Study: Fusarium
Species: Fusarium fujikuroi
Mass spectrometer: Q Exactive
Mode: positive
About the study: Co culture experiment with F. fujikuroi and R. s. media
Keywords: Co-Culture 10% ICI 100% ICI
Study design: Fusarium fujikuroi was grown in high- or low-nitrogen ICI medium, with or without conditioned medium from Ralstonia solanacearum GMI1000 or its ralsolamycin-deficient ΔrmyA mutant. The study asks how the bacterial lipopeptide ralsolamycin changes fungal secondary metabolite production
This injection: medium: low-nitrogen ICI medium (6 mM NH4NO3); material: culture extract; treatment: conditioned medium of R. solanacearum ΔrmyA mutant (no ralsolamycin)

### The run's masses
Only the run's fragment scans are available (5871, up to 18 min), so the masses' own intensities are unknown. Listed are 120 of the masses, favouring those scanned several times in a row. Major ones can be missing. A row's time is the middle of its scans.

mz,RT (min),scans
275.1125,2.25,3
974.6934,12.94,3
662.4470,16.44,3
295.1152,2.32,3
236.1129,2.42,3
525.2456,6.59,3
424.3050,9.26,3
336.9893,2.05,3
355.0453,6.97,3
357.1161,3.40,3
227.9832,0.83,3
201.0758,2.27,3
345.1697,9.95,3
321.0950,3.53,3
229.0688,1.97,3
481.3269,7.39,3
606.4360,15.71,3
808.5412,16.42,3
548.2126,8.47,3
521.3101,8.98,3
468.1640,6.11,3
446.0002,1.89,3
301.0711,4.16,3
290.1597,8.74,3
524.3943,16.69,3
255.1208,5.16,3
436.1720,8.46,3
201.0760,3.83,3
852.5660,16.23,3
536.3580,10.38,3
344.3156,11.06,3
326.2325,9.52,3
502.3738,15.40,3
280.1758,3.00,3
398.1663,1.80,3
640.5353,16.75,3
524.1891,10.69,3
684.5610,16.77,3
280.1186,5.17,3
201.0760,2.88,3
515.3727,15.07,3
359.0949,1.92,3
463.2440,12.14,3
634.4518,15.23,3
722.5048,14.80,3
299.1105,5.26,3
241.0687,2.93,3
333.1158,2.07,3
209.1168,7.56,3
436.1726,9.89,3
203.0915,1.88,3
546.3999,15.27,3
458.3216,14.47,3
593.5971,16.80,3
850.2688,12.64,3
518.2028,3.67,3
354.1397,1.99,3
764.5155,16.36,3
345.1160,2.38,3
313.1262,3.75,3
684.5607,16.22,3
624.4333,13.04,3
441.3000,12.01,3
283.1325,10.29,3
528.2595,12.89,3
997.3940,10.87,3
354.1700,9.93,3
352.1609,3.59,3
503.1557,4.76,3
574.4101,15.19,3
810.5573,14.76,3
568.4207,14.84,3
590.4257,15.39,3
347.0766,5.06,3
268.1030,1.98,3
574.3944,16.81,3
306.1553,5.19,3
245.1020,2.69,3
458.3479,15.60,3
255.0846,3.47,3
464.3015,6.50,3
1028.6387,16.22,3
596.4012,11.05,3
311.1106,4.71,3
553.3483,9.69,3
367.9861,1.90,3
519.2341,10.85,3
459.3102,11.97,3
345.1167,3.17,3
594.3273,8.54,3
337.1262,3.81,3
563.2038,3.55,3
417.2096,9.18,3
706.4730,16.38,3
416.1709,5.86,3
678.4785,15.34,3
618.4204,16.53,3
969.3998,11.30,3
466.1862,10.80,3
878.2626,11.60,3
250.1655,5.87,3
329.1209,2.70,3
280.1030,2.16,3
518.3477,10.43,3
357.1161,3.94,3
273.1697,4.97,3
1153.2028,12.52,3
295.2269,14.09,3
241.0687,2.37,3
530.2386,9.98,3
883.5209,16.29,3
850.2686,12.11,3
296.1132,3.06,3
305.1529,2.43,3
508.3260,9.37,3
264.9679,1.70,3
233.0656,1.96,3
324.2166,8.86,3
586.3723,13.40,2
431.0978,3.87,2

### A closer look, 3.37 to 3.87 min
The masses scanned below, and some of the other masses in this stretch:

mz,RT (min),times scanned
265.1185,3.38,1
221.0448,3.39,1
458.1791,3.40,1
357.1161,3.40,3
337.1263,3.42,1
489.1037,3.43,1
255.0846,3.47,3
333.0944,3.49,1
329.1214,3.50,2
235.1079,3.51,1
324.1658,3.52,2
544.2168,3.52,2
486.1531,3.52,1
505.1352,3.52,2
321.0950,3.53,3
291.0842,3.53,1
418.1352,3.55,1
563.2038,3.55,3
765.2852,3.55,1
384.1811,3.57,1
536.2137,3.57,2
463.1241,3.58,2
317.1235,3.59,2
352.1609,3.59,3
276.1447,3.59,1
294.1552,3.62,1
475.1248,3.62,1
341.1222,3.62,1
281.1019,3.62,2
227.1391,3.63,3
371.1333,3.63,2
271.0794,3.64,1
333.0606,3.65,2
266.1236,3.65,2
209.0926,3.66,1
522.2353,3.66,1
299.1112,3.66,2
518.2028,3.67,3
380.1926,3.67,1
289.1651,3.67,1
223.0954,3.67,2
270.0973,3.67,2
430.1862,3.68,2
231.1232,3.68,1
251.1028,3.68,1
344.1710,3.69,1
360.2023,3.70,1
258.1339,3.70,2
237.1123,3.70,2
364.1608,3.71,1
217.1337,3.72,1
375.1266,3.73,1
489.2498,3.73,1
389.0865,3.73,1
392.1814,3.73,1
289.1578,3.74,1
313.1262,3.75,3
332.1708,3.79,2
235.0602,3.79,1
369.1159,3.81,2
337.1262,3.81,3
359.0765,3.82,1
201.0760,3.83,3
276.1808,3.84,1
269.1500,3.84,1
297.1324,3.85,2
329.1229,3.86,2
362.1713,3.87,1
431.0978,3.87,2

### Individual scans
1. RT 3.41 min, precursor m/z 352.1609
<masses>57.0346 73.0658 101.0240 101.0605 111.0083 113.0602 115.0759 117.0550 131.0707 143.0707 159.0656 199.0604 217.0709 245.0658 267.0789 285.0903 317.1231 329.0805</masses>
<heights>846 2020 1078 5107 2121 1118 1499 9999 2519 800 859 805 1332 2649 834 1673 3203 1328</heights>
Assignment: By mass alone: 143.0707 C7H11O3+, 131.0707 C6H11O3+, 117.0550 C5H9O3+, 115.0759 C6H11O2+, 113.0602 C6H9O2+, 111.0083 C5H3O3+, 101.0605 C5H9O2+, 101.0240 C4H5O3+, 73.0658 C4H9O+.

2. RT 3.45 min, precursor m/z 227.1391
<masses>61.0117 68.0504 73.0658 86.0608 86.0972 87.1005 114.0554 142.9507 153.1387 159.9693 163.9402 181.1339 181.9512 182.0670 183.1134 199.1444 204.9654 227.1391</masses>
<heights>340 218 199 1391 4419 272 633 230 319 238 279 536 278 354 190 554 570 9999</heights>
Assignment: Ion C11H19N2O3+, likely [M+H]+ of C11H18N2O3; structure open. (p = 0.98). Class: Carboxylic acids and derivatives.
Assigned peaks:
227.1391 C11H19N2O3+ precursor
199.1444 C10H19N2O2+
183.1134 C9H15N2O2+
181.1339 C10H17N2O+
153.1387 C9H17N2+
114.0554 C5H8NO2+
86.0972 C5H12N+
86.0608 C4H8NO+
73.0658 C4H9O+
68.0504 C4H6N+

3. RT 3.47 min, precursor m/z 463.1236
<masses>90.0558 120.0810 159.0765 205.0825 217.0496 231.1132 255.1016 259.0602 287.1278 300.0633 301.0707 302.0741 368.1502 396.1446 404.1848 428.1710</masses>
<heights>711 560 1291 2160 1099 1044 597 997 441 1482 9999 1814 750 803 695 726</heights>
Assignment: Ion formula C22H23O11+; adduct and structure open. (p = 0.99).
Assigned peaks:
301.0707 C16H13O6+
300.0633 C16H12O6+•
287.1278 C17H19O4+
259.0602 C14H11O5+
255.1016 C16H15O3+
217.0496 C12H9O4+

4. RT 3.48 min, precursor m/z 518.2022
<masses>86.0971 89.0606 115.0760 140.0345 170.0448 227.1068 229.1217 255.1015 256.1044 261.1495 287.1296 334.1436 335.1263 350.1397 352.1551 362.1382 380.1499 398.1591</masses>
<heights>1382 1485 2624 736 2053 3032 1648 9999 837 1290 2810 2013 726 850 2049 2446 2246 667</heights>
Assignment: Ranked ion formulas (unconfirmed): C26H32NO10+ 0.88. Assuming C26H32NO10+: fragment formulas: 380.1499 C22H22NO5+, 352.1551 C21H22NO4+, 350.1397 C21H20NO4+, 334.1436 C21H20NO3+, 287.1296 C17H19O4+, 261.1495 C16H21O3+, 255.1015 C16H15O3+, 227.1068 C15H15O2+, 170.0448 C7H8NO4+, 115.0760 C6H11O2+, 89.0606 C4H9O2+.

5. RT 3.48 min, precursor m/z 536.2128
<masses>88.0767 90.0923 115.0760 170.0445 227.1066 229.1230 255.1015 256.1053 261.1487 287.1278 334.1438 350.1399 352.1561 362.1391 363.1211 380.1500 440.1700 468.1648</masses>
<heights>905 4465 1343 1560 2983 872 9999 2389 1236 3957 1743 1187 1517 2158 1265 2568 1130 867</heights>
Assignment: By mass alone: 115.0760 C6H11O2+, 90.0923 C4H12NO+, 88.0767 C4H10NO+.

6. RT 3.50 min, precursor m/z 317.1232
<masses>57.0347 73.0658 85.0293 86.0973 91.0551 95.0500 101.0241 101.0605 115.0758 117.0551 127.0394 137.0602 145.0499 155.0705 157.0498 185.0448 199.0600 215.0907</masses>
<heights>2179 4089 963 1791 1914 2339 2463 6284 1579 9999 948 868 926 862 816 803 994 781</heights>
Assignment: By mass alone: 127.0394 C6H7O3+, 117.0551 C5H9O3+, 115.0758 C6H11O2+, 101.0605 C5H9O2+, 101.0241 C4H5O3+, 95.0500 C6H7O+, 91.0551 C7H7+, 86.0973 C5H12N+, 85.0293 C4H5O2+, 73.0658 C4H9O+.

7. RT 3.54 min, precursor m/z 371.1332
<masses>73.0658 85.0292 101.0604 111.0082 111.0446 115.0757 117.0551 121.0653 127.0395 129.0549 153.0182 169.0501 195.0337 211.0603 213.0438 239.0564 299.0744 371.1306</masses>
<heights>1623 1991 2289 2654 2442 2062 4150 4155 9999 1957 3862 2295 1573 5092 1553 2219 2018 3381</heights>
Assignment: Ion C17H23O9+, likely [M+H]+ of C17H22O9; structure open. (p = 0.83).
Assigned peaks:
239.0564 C11H11O6+
211.0603 C10H11O5+
169.0501 C8H9O4+
153.0182 C7H5O4+
129.0549 C6H9O3+
127.0395 C6H7O3+
121.0653 C8H9O+
117.0551 C5H9O3+
115.0757 C6H11O2+
111.0446 C6H7O2+
111.0082 C5H3O3+
101.0604 C5H9O2+
85.0292 C4H5O2+
73.0658 C4H9O+

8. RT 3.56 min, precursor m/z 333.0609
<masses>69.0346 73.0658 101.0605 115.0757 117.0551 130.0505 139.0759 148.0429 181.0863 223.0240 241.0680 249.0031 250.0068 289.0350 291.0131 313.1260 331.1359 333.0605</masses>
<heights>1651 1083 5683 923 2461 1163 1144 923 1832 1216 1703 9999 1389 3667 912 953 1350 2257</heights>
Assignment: By mass alone: 130.0505 C5H8NO3+, 117.0551 C5H9O3+, 115.0757 C6H11O2+, 101.0605 C5H9O2+, 73.0658 C4H9O+.

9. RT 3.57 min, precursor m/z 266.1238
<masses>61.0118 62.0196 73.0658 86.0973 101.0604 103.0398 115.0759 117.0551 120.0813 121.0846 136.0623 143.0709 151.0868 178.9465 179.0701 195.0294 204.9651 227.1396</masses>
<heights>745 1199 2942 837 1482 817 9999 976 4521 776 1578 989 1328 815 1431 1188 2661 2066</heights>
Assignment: By mass alone: 143.0709 C7H11O3+, 136.0623 C5H6N5+, 117.0551 C5H9O3+, 115.0759 C6H11O2+, 103.0398 C4H7O3+, 101.0604 C5H9O2+, 86.0973 C5H12N+. Ranked ion formulas (unconfirmed): C10H20NO7+ 0.11.

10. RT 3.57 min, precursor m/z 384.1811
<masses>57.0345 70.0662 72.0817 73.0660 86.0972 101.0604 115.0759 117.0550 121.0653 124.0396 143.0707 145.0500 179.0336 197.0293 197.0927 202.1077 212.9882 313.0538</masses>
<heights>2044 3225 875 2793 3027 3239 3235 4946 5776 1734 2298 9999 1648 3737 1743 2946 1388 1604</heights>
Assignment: By mass alone: 143.0707 C7H11O3+, 124.0396 C6H6NO2+, 121.0653 C8H9O+, 117.0550 C5H9O3+, 115.0759 C6H11O2+, 101.0604 C5H9O2+, 86.0972 C5H12N+, 72.0817 C4H10N+.

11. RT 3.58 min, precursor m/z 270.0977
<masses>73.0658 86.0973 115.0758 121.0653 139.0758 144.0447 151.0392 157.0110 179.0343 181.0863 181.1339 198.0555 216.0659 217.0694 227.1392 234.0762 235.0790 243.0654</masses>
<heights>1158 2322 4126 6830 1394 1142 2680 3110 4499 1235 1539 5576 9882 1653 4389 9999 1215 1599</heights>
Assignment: Ion C12H16NO6+, likely [M+H]+ of C12H15NO6; structure open. (p = 0.96).
Assigned peaks:
234.0762 C12H12NO4+
216.0659 C12H10NO3+
198.0555 C12H8NO2+
181.0863 C10H13O3+
179.0343 C9H7O4+
151.0392 C8H7O3+
144.0447 C9H6NO+
139.0758 C8H11O2+
121.0653 C8H9O+
115.0758 C6H11O2+
86.0973 C5H12N+
73.0658 C4H9O+
Ranked candidates for C12H15NO6 [M+H]+:
2-(2,3,4,5-tetrahydroxypent-1-enylamino)benzoic acid, O=C(O)c1ccccc1NC=C(O)C(O)C(O)CO 7%
2-[(2,3,4-trihydroxyoxolan-2-yl)methylamino]benzoic acid, O=C(O)c1ccccc1NCC1(O)OCC(O)C1O 3%
not listed 90%

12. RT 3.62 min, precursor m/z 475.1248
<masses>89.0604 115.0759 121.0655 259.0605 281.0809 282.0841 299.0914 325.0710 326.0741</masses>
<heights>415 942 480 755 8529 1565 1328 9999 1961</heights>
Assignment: By mass alone: 115.0759 C6H11O2+.

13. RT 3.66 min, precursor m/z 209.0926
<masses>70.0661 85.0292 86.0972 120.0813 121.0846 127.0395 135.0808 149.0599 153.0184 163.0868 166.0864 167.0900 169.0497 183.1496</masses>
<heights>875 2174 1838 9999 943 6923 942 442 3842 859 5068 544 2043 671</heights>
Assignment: Tentative composition C10H13N2O3+. (p = 0.60).
Assigned peaks:
166.0864 C9H12NO2+
163.0868 C9H11N2O+
149.0599 C9H9O2+
135.0808 C9H11O+
127.0395 C6H7O3+
120.0813 C8H10N+
85.0292 C4H5O2+
70.0661 C4H8N+
Ranked candidates for C10H12N2O3 [M+H]+:
N-carbamoylphenylalanine, NC(=O)NC(Cc1ccccc1)C(=O)O 19%
not listed 81%

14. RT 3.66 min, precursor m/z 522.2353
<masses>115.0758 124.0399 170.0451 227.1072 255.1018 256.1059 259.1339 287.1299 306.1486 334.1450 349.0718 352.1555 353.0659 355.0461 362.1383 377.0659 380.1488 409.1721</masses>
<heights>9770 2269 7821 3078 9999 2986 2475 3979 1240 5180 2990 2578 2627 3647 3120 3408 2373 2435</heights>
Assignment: By mass alone: 124.0399 C6H6NO2+, 115.0758 C6H11O2+.

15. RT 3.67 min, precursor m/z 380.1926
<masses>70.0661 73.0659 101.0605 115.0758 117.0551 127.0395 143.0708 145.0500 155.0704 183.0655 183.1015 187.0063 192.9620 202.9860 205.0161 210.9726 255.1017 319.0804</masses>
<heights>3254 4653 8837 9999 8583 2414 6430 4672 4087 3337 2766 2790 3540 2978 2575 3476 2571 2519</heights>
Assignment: By mass alone: 143.0708 C7H11O3+, 127.0395 C6H7O3+, 117.0551 C5H9O3+, 115.0758 C6H11O2+, 101.0605 C5H9O2+, 70.0661 C4H8N+. Ranked ion formulas (unconfirmed): C16H30NO9+ 0.10.

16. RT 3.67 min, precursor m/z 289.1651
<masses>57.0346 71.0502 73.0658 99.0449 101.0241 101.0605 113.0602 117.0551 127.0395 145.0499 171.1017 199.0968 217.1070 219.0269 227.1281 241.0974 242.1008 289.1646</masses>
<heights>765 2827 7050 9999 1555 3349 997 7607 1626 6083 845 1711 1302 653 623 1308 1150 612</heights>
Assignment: Tentative composition C14H25O6+. (p = 0.65).
Assigned peaks:
289.1646 C14H25O6+ precursor
227.1281 C12H19O4+
217.1070 C10H17O5+
199.0968 C10H15O4+
171.1017 C9H15O3+
145.0499 C6H9O4+
127.0395 C6H7O3+
117.0551 C5H9O3+
113.0602 C6H9O2+
101.0605 C5H9O2+
101.0241 C4H5O3+
99.0449 C5H7O2+
73.0658 C4H9O+
71.0502 C4H7O+
57.0346 C3H5O+

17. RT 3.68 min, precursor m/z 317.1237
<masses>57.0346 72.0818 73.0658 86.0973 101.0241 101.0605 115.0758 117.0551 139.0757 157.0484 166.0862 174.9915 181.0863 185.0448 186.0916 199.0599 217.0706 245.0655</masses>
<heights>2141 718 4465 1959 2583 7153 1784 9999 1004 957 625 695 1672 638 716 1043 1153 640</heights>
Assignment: By mass alone: 117.0551 C5H9O3+, 115.0758 C6H11O2+, 101.0605 C5H9O2+, 101.0241 C4H5O3+, 86.0973 C5H12N+, 73.0658 C4H9O+.

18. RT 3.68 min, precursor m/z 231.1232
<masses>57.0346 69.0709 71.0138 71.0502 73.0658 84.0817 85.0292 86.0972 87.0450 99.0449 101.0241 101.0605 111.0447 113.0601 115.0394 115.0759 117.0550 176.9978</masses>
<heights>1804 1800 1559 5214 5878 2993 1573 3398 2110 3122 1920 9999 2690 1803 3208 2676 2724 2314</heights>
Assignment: Mass differences fit C6H10O5 to 69.0709. By mass alone: 117.0550 C5H9O3+, 115.0759 C6H11O2+, 115.0394 C5H7O3+, 113.0601 C6H9O2+, 111.0447 C6H7O2+, 101.0605 C5H9O2+, 101.0241 C4H5O3+, 99.0449 C5H7O2+, 87.0450 C4H7O2+, 86.0972 C5H12N+, 85.0292 C4H5O2+, 84.0817 C5H10N+, 73.0658 C4H9O+.

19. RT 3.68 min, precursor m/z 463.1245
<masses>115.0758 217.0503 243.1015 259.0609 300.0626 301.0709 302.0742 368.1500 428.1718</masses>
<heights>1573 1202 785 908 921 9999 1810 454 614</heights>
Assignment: Ion formula C22H23O11+; adduct and structure open. (p = 0.99).
Assigned peaks:
301.0709 C16H13O6+
259.0609 C14H11O5+
243.1015 C15H15O3+
217.0503 C12H9O4+
115.0758 C6H11O2+

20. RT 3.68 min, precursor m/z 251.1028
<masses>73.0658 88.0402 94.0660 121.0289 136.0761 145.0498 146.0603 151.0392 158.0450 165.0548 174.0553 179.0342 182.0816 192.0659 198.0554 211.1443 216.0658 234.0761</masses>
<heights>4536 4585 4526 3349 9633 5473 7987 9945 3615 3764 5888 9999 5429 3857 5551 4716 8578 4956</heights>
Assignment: Ion C12H15N2O4+, likely [M+H]+ of C12H14N2O4; structure open. (p = 0.92).
Assigned peaks:
234.0761 C12H12NO4+
216.0658 C12H10NO3+
198.0554 C12H8NO2+
192.0659 C10H10NO3+
182.0816 C9H12NO3+
179.0342 C9H7O4+
174.0553 C10H8NO2+
165.0548 C9H9O3+
158.0450 C6H8NO4+
151.0392 C8H7O3+
146.0603 C9H8NO+
145.0498 C6H9O4+
136.0761 C8H10NO+
121.0289 C7H5O2+
94.0660 C6H8N+
88.0402 C3H6NO2+
73.0658 C4H9O+
Ranked candidates for C12H14N2O4 [M+H]+:
4-(2-acetamidophenyl)-2-amino-4-oxobutanoic acid, CC(=O)Nc1ccccc1C(=O)CC(N)C(=O)O 6%
2-acetamido-4-(2-aminophenyl)-4-oxobutanoic acid, CC(=O)NC(CC(=O)c1ccccc1N)C(=O)O 6%
4-(4-acetylanilino)-3-amino-4-oxobutanoic acid, CC(=O)c1ccc(NC(=O)C(N)CC(=O)O)cc1 5%
not listed 83%

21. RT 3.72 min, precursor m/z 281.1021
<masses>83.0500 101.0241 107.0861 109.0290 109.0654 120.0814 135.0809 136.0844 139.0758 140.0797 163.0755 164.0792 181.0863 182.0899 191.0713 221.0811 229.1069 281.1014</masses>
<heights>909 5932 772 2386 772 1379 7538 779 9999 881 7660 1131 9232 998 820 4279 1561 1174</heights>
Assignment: Mass differences fit C2H4O2 to 221.0811. Ranked ion formulas (unconfirmed): C14H17O6+ 0.85. If right, neutral C14H16O6, [M+H]+. Assuming C14H17O6+: fragments: 221.0811 C12H13O4+, 191.0713 C11H11O3+, 181.0863 C10H13O3+, 163.0755 C10H11O2+, 139.0758 C8H11O2+, 135.0809 C9H11O+, 109.0654 C7H9O+, 109.0290 C6H5O2+, 107.0861 C8H11+, 101.0241 C4H5O3+, 83.0500 C5H7O+.

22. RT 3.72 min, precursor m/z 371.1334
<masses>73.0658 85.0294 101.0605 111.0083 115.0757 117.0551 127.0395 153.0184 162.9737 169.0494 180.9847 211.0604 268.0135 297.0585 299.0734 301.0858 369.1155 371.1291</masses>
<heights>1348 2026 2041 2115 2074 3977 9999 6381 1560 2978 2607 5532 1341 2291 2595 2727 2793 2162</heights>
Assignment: By mass alone: 127.0395 C6H7O3+, 117.0551 C5H9O3+, 115.0757 C6H11O2+, 111.0083 C5H3O3+, 101.0605 C5H9O2+, 85.0294 C4H5O2+, 73.0658 C4H9O+.

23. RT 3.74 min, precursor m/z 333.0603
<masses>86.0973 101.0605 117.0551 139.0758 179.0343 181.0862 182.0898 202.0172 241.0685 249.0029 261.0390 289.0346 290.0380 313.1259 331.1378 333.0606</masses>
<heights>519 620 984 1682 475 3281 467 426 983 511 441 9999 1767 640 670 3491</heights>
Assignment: Tentative composition C16H13O8+. (p = 0.65).
Assigned peaks:
333.0606 C16H13O8+ precursor
289.0346 C14H9O7+
179.0343 C9H7O4+

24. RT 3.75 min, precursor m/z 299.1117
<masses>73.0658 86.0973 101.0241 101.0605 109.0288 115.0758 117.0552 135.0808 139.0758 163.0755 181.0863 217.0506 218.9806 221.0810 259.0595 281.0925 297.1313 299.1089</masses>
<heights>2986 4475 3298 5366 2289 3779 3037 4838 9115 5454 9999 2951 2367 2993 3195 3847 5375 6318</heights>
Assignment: By mass alone: 135.0808 C9H11O+, 117.0552 C5H9O3+, 115.0758 C6H11O2+, 109.0288 C6H5O2+, 101.0605 C5H9O2+, 101.0241 C4H5O3+, 86.0973 C5H12N+, 73.0658 C4H9O+.

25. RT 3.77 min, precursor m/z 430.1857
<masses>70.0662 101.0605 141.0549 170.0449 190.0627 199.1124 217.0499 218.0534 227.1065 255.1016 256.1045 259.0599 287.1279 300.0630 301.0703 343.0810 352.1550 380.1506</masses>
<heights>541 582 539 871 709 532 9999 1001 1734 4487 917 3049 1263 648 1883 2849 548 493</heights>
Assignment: Tentative composition C23H28NO7+. A better scan would help confirm this. (p = 0.75).
Assigned peaks:
380.1506 C22H22NO5+
352.1550 C21H22NO4+
343.0810 C18H15O7+
287.1279 C17H19O4+
259.0599 C14H11O5+
255.1016 C16H15O3+
227.1065 C15H15O2+
217.0499 C12H9O4+
199.1124 C14H15O+
170.0449 C7H8NO4+
141.0549 C7H9O3+
101.0605 C5H9O2+
70.0662 C4H8N+

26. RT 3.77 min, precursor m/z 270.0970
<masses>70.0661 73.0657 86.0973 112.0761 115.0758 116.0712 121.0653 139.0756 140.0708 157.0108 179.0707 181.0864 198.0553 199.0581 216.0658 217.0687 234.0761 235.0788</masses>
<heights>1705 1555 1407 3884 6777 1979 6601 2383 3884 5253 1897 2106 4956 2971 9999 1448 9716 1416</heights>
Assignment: Ion C12H16NO6+, likely [M+H]+ of C12H15NO6; structure open. (p = 0.97).
Assigned peaks:
234.0761 C12H12NO4+
216.0658 C12H10NO3+
198.0553 C12H8NO2+
181.0864 C10H13O3+
179.0707 C10H11O3+
140.0708 C7H10NO2+
139.0756 C8H11O2+
121.0653 C8H9O+
116.0712 C5H10NO2+
115.0758 C6H11O2+
112.0761 C6H10NO+
86.0973 C5H12N+
73.0657 C4H9O+
70.0661 C4H8N+
Ranked candidates for C12H15NO6 [M+H]+:
2-(2,3,4,5-tetrahydroxypent-1-enylamino)benzoic acid, O=C(O)c1ccccc1NC=C(O)C(O)C(O)CO 7%
2-[(2,3,4-trihydroxyoxolan-2-yl)methylamino]benzoic acid, O=C(O)c1ccccc1NCC1(O)OCC(O)C1O 3%
not listed 90%

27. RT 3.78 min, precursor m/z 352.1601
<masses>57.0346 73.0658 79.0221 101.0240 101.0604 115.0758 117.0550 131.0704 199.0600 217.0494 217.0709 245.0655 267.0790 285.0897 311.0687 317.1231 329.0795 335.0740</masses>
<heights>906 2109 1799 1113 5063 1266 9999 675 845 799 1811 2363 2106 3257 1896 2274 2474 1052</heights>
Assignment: Mass differences fit H2O + NH3 to 317.1231. By mass alone: 117.0550 C5H9O3+, 115.0758 C6H11O2+, 101.0604 C5H9O2+, 101.0240 C4H5O3+, 73.0658 C4H9O+.

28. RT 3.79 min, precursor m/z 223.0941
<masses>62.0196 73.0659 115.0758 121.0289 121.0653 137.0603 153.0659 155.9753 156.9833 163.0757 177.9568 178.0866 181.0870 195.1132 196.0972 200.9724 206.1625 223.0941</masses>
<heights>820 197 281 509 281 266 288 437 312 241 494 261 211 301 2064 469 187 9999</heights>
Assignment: Ion formula C10H16NaO4+; adduct and structure open. Another ion of the same compound would help confirm this.

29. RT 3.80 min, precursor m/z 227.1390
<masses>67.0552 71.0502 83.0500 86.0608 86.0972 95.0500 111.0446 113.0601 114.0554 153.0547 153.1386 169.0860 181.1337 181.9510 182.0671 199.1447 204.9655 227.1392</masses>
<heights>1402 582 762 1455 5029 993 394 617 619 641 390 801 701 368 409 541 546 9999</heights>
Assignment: Ion formula C11H19N2O3+; adduct and structure open. (p = 1.00). Class: Carboxylic acids and derivatives.
Assigned peaks:
227.1392 C11H19N2O3+ precursor
199.1447 C10H19N2O2+
181.1337 C10H17N2O+
169.0860 C9H13O3+
153.1386 C9H17N2+
153.0547 C8H9O3+
114.0554 C5H8NO2+
113.0601 C6H9O2+
111.0446 C6H7O2+
95.0500 C6H7O+
86.0972 C5H12N+
86.0608 C4H8NO+
83.0500 C5H7O+
71.0502 C4H7O+
67.0552 C5H7+

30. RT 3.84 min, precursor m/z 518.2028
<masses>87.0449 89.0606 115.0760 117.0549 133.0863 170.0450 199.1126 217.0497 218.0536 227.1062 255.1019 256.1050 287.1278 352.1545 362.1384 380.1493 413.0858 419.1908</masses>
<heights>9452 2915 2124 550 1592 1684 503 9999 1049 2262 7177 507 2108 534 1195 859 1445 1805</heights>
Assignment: By mass alone: 133.0863 C6H13O3+, 117.0549 C5H9O3+, 115.0760 C6H11O2+, 89.0606 C4H9O2+, 87.0449 C4H7O2+.

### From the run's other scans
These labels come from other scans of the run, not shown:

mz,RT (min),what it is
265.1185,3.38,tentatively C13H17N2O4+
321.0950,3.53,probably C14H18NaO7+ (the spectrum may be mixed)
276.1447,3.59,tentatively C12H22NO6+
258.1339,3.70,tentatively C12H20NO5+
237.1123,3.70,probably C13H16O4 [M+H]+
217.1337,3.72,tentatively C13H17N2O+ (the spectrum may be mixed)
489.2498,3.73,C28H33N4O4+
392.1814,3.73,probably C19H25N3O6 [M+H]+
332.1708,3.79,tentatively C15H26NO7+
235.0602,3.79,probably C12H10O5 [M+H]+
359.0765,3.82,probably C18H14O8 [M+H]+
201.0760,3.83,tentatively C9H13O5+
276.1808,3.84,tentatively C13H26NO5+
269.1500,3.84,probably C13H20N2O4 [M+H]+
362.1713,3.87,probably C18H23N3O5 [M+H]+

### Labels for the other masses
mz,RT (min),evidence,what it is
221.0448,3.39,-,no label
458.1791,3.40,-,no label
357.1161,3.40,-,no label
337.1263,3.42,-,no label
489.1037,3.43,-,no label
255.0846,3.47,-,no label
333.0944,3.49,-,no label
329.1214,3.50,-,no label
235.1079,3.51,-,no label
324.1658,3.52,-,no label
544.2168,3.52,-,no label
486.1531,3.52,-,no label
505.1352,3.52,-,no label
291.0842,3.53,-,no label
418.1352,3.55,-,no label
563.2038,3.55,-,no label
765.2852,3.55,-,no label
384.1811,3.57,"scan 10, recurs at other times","no label (perhaps background, or a peak's tail)"
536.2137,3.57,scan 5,no label
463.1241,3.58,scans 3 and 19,C22H23O11+
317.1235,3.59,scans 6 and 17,no label
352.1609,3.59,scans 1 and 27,no label
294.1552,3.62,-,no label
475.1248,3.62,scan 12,no label
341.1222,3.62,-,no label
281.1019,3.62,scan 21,no label
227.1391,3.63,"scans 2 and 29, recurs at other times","probably C11H18N2O3 [M+H]+ (perhaps background, or a peak's tail)"
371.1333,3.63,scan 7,probably C17H22O9 [M+H]+
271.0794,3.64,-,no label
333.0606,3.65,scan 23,tentatively C16H13O8+
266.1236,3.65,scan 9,no label
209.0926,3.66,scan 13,tentatively C10H13N2O3+
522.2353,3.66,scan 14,no label
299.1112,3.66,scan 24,no label
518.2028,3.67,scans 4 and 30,no label
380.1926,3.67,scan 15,no label
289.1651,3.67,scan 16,tentatively C14H25O6+
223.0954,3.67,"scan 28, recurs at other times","probably C10H16NaO4+ (perhaps background, or a peak's tail)"
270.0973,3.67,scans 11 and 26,probably C12H15NO6 [M+H]+
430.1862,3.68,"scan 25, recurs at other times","tentatively C23H28NO7+ (perhaps background, or a peak's tail)"
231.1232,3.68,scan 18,no label
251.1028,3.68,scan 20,probably C12H14N2O4 [M+H]+
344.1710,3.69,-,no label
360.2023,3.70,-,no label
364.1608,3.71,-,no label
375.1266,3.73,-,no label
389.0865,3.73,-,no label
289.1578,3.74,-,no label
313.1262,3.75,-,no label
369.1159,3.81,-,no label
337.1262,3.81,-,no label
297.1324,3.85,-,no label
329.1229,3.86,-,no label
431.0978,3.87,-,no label